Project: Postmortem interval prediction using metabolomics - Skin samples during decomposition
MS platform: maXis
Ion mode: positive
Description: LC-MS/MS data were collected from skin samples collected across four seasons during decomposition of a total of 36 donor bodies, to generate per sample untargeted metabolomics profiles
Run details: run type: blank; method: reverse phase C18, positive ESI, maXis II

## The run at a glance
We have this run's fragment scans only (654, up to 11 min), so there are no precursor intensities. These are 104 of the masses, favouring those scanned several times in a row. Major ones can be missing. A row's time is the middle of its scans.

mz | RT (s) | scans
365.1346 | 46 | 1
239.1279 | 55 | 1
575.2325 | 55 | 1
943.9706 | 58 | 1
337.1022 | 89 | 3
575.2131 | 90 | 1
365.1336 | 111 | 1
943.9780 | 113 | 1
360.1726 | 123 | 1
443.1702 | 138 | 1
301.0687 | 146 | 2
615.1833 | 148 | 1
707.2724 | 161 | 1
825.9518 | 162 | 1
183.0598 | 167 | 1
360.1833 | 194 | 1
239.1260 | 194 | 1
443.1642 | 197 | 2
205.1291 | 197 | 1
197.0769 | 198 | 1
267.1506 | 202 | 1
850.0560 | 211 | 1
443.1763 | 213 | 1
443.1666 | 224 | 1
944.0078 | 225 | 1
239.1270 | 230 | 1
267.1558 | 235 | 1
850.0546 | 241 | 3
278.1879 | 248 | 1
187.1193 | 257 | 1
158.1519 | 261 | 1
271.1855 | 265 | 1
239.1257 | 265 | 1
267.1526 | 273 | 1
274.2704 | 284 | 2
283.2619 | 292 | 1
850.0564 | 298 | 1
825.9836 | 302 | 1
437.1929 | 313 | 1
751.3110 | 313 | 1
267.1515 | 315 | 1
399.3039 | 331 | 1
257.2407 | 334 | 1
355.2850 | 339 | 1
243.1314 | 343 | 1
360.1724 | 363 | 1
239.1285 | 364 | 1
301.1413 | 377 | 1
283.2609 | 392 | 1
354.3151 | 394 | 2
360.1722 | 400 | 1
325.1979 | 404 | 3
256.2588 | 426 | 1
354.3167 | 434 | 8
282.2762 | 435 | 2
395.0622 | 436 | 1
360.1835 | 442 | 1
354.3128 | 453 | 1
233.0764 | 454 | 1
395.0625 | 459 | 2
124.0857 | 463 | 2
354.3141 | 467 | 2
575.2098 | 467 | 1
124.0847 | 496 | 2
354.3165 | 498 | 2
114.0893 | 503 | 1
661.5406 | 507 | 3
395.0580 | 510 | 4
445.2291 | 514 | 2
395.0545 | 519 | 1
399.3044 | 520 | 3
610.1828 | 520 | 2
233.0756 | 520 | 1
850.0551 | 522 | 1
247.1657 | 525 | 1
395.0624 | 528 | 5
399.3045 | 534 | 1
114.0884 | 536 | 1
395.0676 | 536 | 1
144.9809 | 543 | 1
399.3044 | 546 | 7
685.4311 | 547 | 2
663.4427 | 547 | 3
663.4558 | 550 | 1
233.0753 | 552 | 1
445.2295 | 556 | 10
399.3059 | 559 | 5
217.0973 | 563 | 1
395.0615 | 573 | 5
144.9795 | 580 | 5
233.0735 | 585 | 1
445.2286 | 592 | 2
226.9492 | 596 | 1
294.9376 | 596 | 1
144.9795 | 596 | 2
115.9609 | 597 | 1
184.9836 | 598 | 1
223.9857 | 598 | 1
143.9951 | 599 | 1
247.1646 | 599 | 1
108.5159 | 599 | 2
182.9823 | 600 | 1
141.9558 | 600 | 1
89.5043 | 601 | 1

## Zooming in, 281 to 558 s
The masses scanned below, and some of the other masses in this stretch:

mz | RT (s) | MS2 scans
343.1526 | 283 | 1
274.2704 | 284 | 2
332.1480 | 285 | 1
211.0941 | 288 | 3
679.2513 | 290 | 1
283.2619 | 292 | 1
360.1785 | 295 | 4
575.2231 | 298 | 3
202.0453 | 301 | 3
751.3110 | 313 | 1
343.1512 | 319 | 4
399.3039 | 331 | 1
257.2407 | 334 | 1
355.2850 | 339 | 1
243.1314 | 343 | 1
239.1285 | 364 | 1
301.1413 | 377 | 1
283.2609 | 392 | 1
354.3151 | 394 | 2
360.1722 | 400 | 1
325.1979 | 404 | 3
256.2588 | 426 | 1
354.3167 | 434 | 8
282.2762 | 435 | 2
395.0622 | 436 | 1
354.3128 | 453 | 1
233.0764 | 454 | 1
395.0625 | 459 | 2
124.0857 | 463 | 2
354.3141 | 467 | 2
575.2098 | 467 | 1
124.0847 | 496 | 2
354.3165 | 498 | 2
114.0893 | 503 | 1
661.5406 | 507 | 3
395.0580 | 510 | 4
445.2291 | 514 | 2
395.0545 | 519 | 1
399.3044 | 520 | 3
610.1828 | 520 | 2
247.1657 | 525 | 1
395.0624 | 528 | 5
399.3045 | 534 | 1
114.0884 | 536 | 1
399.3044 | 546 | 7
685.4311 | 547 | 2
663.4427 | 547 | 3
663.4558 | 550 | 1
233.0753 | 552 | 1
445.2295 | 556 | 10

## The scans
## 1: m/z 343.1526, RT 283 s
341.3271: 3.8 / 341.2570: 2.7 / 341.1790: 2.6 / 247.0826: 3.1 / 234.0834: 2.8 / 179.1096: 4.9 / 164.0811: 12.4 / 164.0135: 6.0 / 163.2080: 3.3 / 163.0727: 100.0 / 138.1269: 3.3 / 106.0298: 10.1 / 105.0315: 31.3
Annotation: The ion is C20H23O5+. A better scan would help confirm this. Some main peaks are unassigned, so the spectrum may be mixed.

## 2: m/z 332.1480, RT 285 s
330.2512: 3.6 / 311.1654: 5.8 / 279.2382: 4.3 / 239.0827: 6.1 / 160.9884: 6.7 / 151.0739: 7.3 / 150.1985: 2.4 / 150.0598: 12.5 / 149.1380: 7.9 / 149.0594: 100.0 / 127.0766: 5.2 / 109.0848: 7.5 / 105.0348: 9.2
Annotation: C18H22NO5+; most likely C18H18O5 as [M+NH4]+. No structure assigned. A better scan would help confirm this. Estimated probability 0.71.
Possible structures for C18H18O5 [M+NH4]+ (probability):
32% Diethylene glycol dibenzoate, O=C(OCCOCCOC(=O)c1ccccc1)c1ccccc1
68% none of these
Peaks:
105.0348: C7H5O+
127.0766: C7H11O2+
149.0594: C9H9O2+
151.0739: C9H11O2+

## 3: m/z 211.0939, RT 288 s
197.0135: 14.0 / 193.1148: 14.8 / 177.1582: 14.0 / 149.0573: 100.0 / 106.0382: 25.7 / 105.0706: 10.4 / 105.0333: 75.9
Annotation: The ion is C11H15O4+. A better scan would help confirm this. Some main peaks are unassigned, so the spectrum may be mixed.

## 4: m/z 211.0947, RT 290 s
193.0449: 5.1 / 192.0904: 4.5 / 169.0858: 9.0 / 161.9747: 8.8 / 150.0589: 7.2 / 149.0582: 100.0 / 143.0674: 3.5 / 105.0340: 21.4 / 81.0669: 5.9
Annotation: [M+H]+ of C11H14O4, probably 2-(2-Hydroxyethoxy)ethyl benzoate, O=C(OCCOCCO)c1ccccc1. Estimated probability 0.73. Likely class: Benzene and substituted derivatives.
Possible structures for C11H14O4 [M+H]+ (probability):
73% 2-(2-Hydroxyethoxy)ethyl benzoate, O=C(OCCOCCO)c1ccccc1
27% none of these
Peaks:
105.0340: C7H5O+ benzoyl
149.0582: C9H9O2+ (*CCOC(=O)c1ccccc1)
169.0858: C9H13O3+ (C2H2O lost)

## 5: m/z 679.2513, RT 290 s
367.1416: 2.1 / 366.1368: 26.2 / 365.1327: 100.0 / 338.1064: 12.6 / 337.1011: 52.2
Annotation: Formula candidates: C40H39O10+ 0.23.

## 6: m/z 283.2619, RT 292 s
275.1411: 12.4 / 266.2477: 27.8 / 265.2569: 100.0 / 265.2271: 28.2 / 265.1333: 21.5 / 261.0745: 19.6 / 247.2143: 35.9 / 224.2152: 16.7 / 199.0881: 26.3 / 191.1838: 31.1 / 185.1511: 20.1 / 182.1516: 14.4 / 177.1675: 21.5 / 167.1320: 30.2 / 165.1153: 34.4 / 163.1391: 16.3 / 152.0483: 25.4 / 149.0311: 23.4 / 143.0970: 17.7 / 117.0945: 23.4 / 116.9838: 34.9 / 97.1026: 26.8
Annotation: Best ion formula, uncertain: C18H35O2+. Some main peaks are unassigned, so the spectrum may be mixed.

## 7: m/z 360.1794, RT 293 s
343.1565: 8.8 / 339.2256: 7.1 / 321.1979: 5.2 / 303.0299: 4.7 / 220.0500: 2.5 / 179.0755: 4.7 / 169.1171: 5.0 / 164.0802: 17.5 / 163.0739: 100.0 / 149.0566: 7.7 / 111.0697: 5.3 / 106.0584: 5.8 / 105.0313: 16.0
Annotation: [M+NH4]+ of C20H22O5; probably Di(propylene glycol) dibenzoate, CC(COCC(C)OC(=O)c1ccccc1)OC(=O)c1ccccc1 or a near isomer. Estimated probability 0.79. Likely class: Benzene and substituted derivatives. A better scan would help confirm this.
Possible structures for C20H22O5 [M+NH4]+ (probability):
46% Di(propylene glycol) dibenzoate, CC(COCC(C)OC(=O)c1ccccc1)OC(=O)c1ccccc1
19% 2-(2-benzoyloxypropoxy)propyl benzoate, CC(COC(=O)c1ccccc1)OCC(C)OC(=O)c1ccccc1
9% 2-(1-benzoyloxypropan-2-yloxy)propyl benzoate, CC(COC(=O)c1ccccc1)OC(C)COC(=O)c1ccccc1
8% 3-(3-benzoyloxypropoxy)propyl benzoate, O=C(OCCCOCCCOC(=O)c1ccccc1)c1ccccc1
18% none of these
Peaks:
163.0739: C10H11O2+
343.1565: C20H23O5+ (NH3 lost)

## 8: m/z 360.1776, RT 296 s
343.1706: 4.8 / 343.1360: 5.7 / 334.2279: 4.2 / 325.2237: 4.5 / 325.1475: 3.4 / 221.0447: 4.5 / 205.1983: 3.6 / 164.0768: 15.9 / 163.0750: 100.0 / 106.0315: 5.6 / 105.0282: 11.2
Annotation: [M+NH4]+ of C20H22O5; a weak lead is Di(propylene glycol) dibenzoate, CC(COCC(C)OC(=O)c1ccccc1)OC(=O)c1ccccc1 or something close to it. A better scan would help confirm this. Estimated probability 0.60.
Possible structures for C20H22O5 [M+NH4]+ (probability):
26% Di(propylene glycol) dibenzoate, CC(COCC(C)OC(=O)c1ccccc1)OC(=O)c1ccccc1
9% 2-(2-benzoyloxypropoxy)propyl benzoate, CC(COC(=O)c1ccccc1)OCC(C)OC(=O)c1ccccc1
8% 2-(1-benzoyloxypropan-2-yloxy)propyl benzoate, CC(COC(=O)c1ccccc1)OC(C)COC(=O)c1ccccc1
6% 3-(3-benzoyloxypropoxy)propyl benzoate, O=C(OCCCOCCCOC(=O)c1ccccc1)c1ccccc1
51% none of these
Peaks:
163.0750: C10H11O2+
221.0447: C11H9O5+

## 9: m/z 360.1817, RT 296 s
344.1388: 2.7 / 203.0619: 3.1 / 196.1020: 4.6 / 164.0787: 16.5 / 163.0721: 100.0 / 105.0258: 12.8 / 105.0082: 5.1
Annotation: The ion is C20H26NO5+. A better scan would help confirm this. Some main peaks are unassigned, so the spectrum may be mixed.

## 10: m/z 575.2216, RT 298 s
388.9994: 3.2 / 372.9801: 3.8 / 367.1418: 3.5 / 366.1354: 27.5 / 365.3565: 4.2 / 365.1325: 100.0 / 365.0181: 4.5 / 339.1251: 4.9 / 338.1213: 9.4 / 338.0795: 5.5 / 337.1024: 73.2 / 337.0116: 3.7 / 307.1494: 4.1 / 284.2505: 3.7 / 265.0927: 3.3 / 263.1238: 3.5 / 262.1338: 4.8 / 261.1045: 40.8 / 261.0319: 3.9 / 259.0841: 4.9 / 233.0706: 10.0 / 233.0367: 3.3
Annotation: C31H36NaO9+; most likely C31H36O9 as [M+Na]+. No structure assigned. Estimated probability 0.75.
Peaks:
259.0841: C11H15O7+
337.1024: C18H18NaO5+
339.1251: C20H19O5+
365.1325: C20H22NaO5+

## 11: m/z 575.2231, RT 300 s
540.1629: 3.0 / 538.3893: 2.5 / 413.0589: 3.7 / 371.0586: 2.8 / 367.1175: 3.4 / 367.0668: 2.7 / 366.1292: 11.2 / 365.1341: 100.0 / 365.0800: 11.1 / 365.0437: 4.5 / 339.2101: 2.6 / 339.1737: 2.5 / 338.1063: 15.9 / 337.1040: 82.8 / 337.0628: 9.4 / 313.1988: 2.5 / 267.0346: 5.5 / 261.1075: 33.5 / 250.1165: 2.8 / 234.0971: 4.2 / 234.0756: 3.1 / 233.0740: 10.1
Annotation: C31H36NaO9+; most likely C31H36O9 as [M+Na]+. No structure assigned. A better scan would help confirm this. Estimated probability 0.74.
Peaks:
261.1075: C13H18NaO4+
365.1341: C20H22NaO5+

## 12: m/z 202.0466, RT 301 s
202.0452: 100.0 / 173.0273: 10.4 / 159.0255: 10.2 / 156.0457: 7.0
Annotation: Best ion formula, uncertain: C9H9NNaO3+.

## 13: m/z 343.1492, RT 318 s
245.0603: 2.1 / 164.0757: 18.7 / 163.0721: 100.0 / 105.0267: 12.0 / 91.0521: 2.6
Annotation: The ion is C20H23O5+. A better scan would help confirm this. Some main peaks are unassigned, so the spectrum may be mixed.

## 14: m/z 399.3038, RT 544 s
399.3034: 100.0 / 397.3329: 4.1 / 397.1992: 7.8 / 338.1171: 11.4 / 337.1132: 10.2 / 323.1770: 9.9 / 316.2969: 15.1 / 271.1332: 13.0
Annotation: Best ion formula, uncertain: C28H40Na+. This ion alone may not settle the call.

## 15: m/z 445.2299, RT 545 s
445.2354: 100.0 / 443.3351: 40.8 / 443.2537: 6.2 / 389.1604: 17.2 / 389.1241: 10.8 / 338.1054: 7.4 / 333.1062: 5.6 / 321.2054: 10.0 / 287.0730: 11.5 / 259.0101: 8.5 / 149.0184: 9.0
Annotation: Best ion formula, uncertain: C20H39NaO7P+. A better scan would help confirm this.

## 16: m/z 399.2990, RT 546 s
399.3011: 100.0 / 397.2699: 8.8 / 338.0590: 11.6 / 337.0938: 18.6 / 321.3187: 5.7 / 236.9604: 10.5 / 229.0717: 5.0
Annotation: Best ion formula, uncertain: C28H40Na+. This ion alone may not settle the call.

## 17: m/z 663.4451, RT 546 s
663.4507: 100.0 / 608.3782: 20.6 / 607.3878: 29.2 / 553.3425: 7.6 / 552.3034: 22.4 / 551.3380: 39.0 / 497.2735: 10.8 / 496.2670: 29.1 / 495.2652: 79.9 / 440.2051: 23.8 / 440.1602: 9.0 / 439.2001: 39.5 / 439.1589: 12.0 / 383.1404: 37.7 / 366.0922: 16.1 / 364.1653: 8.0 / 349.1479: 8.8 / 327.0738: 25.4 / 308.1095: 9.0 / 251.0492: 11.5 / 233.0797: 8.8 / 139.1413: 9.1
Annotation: Best ion formula, uncertain: C42H64O4P+. A better scan would help confirm this.

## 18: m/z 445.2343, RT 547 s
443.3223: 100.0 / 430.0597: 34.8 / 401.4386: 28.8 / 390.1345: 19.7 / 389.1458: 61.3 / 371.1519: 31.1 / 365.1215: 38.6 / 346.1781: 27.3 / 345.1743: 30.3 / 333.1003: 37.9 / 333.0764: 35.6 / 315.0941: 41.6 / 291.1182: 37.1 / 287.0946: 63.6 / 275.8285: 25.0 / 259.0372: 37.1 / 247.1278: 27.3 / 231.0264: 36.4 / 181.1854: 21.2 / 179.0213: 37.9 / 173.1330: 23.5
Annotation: Best ion formula, uncertain: C20H39NaO7P+. A better scan would help confirm this. Some main peaks are unassigned, so the spectrum may be mixed.

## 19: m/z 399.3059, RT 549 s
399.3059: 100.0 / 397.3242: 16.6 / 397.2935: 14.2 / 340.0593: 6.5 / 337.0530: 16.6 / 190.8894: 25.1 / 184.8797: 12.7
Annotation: Best ion formula, uncertain: C28H40Na+. This ion alone may not settle the call.

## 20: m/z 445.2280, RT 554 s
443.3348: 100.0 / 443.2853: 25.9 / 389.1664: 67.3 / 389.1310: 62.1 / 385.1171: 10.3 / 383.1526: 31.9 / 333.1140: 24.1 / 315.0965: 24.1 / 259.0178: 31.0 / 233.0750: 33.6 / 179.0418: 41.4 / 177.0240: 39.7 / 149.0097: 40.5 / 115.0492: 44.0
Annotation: Best ion formula, uncertain: C20H39NaO7P+. A better scan would help confirm this.

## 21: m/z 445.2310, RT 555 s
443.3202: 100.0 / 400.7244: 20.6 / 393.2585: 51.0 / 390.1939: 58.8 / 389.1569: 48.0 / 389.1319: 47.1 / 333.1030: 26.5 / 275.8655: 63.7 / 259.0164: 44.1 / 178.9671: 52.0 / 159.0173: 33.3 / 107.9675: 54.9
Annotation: Best ion formula, uncertain: C20H39NaO7P+. A better scan would help confirm this.

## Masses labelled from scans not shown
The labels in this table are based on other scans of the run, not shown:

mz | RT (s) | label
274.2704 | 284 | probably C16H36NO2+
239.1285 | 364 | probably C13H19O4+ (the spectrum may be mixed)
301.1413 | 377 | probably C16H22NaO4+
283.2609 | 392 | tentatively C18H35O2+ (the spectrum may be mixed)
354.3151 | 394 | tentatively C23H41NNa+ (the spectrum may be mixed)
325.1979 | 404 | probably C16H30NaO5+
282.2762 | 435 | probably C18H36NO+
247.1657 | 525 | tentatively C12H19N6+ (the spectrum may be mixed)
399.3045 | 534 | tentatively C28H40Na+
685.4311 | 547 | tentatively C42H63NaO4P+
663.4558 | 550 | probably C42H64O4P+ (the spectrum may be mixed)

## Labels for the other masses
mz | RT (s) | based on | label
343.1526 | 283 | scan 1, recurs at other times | probably C20H23O5+ (the spectrum may be mixed) (perhaps background, or a peak's tail)
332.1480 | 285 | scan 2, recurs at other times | probably C18H18O5 [M+NH4]+ (perhaps background, or a peak's tail)
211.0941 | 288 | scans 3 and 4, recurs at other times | likely 2-(2-Hydroxyethoxy)ethyl benzoate, C11H14O4 [M+H]+, usually a lab contaminant (perhaps background, or a peak's tail)
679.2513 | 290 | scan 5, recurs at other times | no label (perhaps background, or a peak's tail)
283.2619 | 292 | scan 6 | tentatively C18H35O2+ (the spectrum may be mixed)
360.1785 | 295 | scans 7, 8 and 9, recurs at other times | likely Di(propylene glycol) dibenzoate or an isomer, C20H22O5 [M+NH4]+, usually a lab contaminant (perhaps background, or a peak's tail)
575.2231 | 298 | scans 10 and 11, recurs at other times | probably C31H36O9 [M+Na]+ (perhaps background, or a peak's tail)
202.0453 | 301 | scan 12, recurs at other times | tentatively C9H9NNaO3+ (perhaps background, or a peak's tail)
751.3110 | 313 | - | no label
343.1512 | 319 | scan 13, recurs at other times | probably C20H23O5+ (the spectrum may be mixed) (perhaps background, or a peak's tail)
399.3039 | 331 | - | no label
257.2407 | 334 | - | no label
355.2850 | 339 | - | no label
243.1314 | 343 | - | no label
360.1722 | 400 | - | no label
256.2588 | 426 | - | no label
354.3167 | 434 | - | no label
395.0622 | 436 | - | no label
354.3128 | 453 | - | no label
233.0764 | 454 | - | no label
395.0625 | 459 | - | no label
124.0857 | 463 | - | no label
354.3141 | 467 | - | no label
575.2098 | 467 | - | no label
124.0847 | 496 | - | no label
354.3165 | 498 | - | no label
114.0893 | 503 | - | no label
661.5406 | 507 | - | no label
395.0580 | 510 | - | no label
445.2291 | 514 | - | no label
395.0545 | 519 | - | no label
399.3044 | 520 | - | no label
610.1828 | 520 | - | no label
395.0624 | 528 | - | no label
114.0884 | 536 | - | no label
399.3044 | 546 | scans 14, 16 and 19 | tentatively C28H40Na+
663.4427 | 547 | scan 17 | tentatively C42H64O4P+
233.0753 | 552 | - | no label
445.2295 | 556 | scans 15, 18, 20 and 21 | tentatively C20H39NaO7P+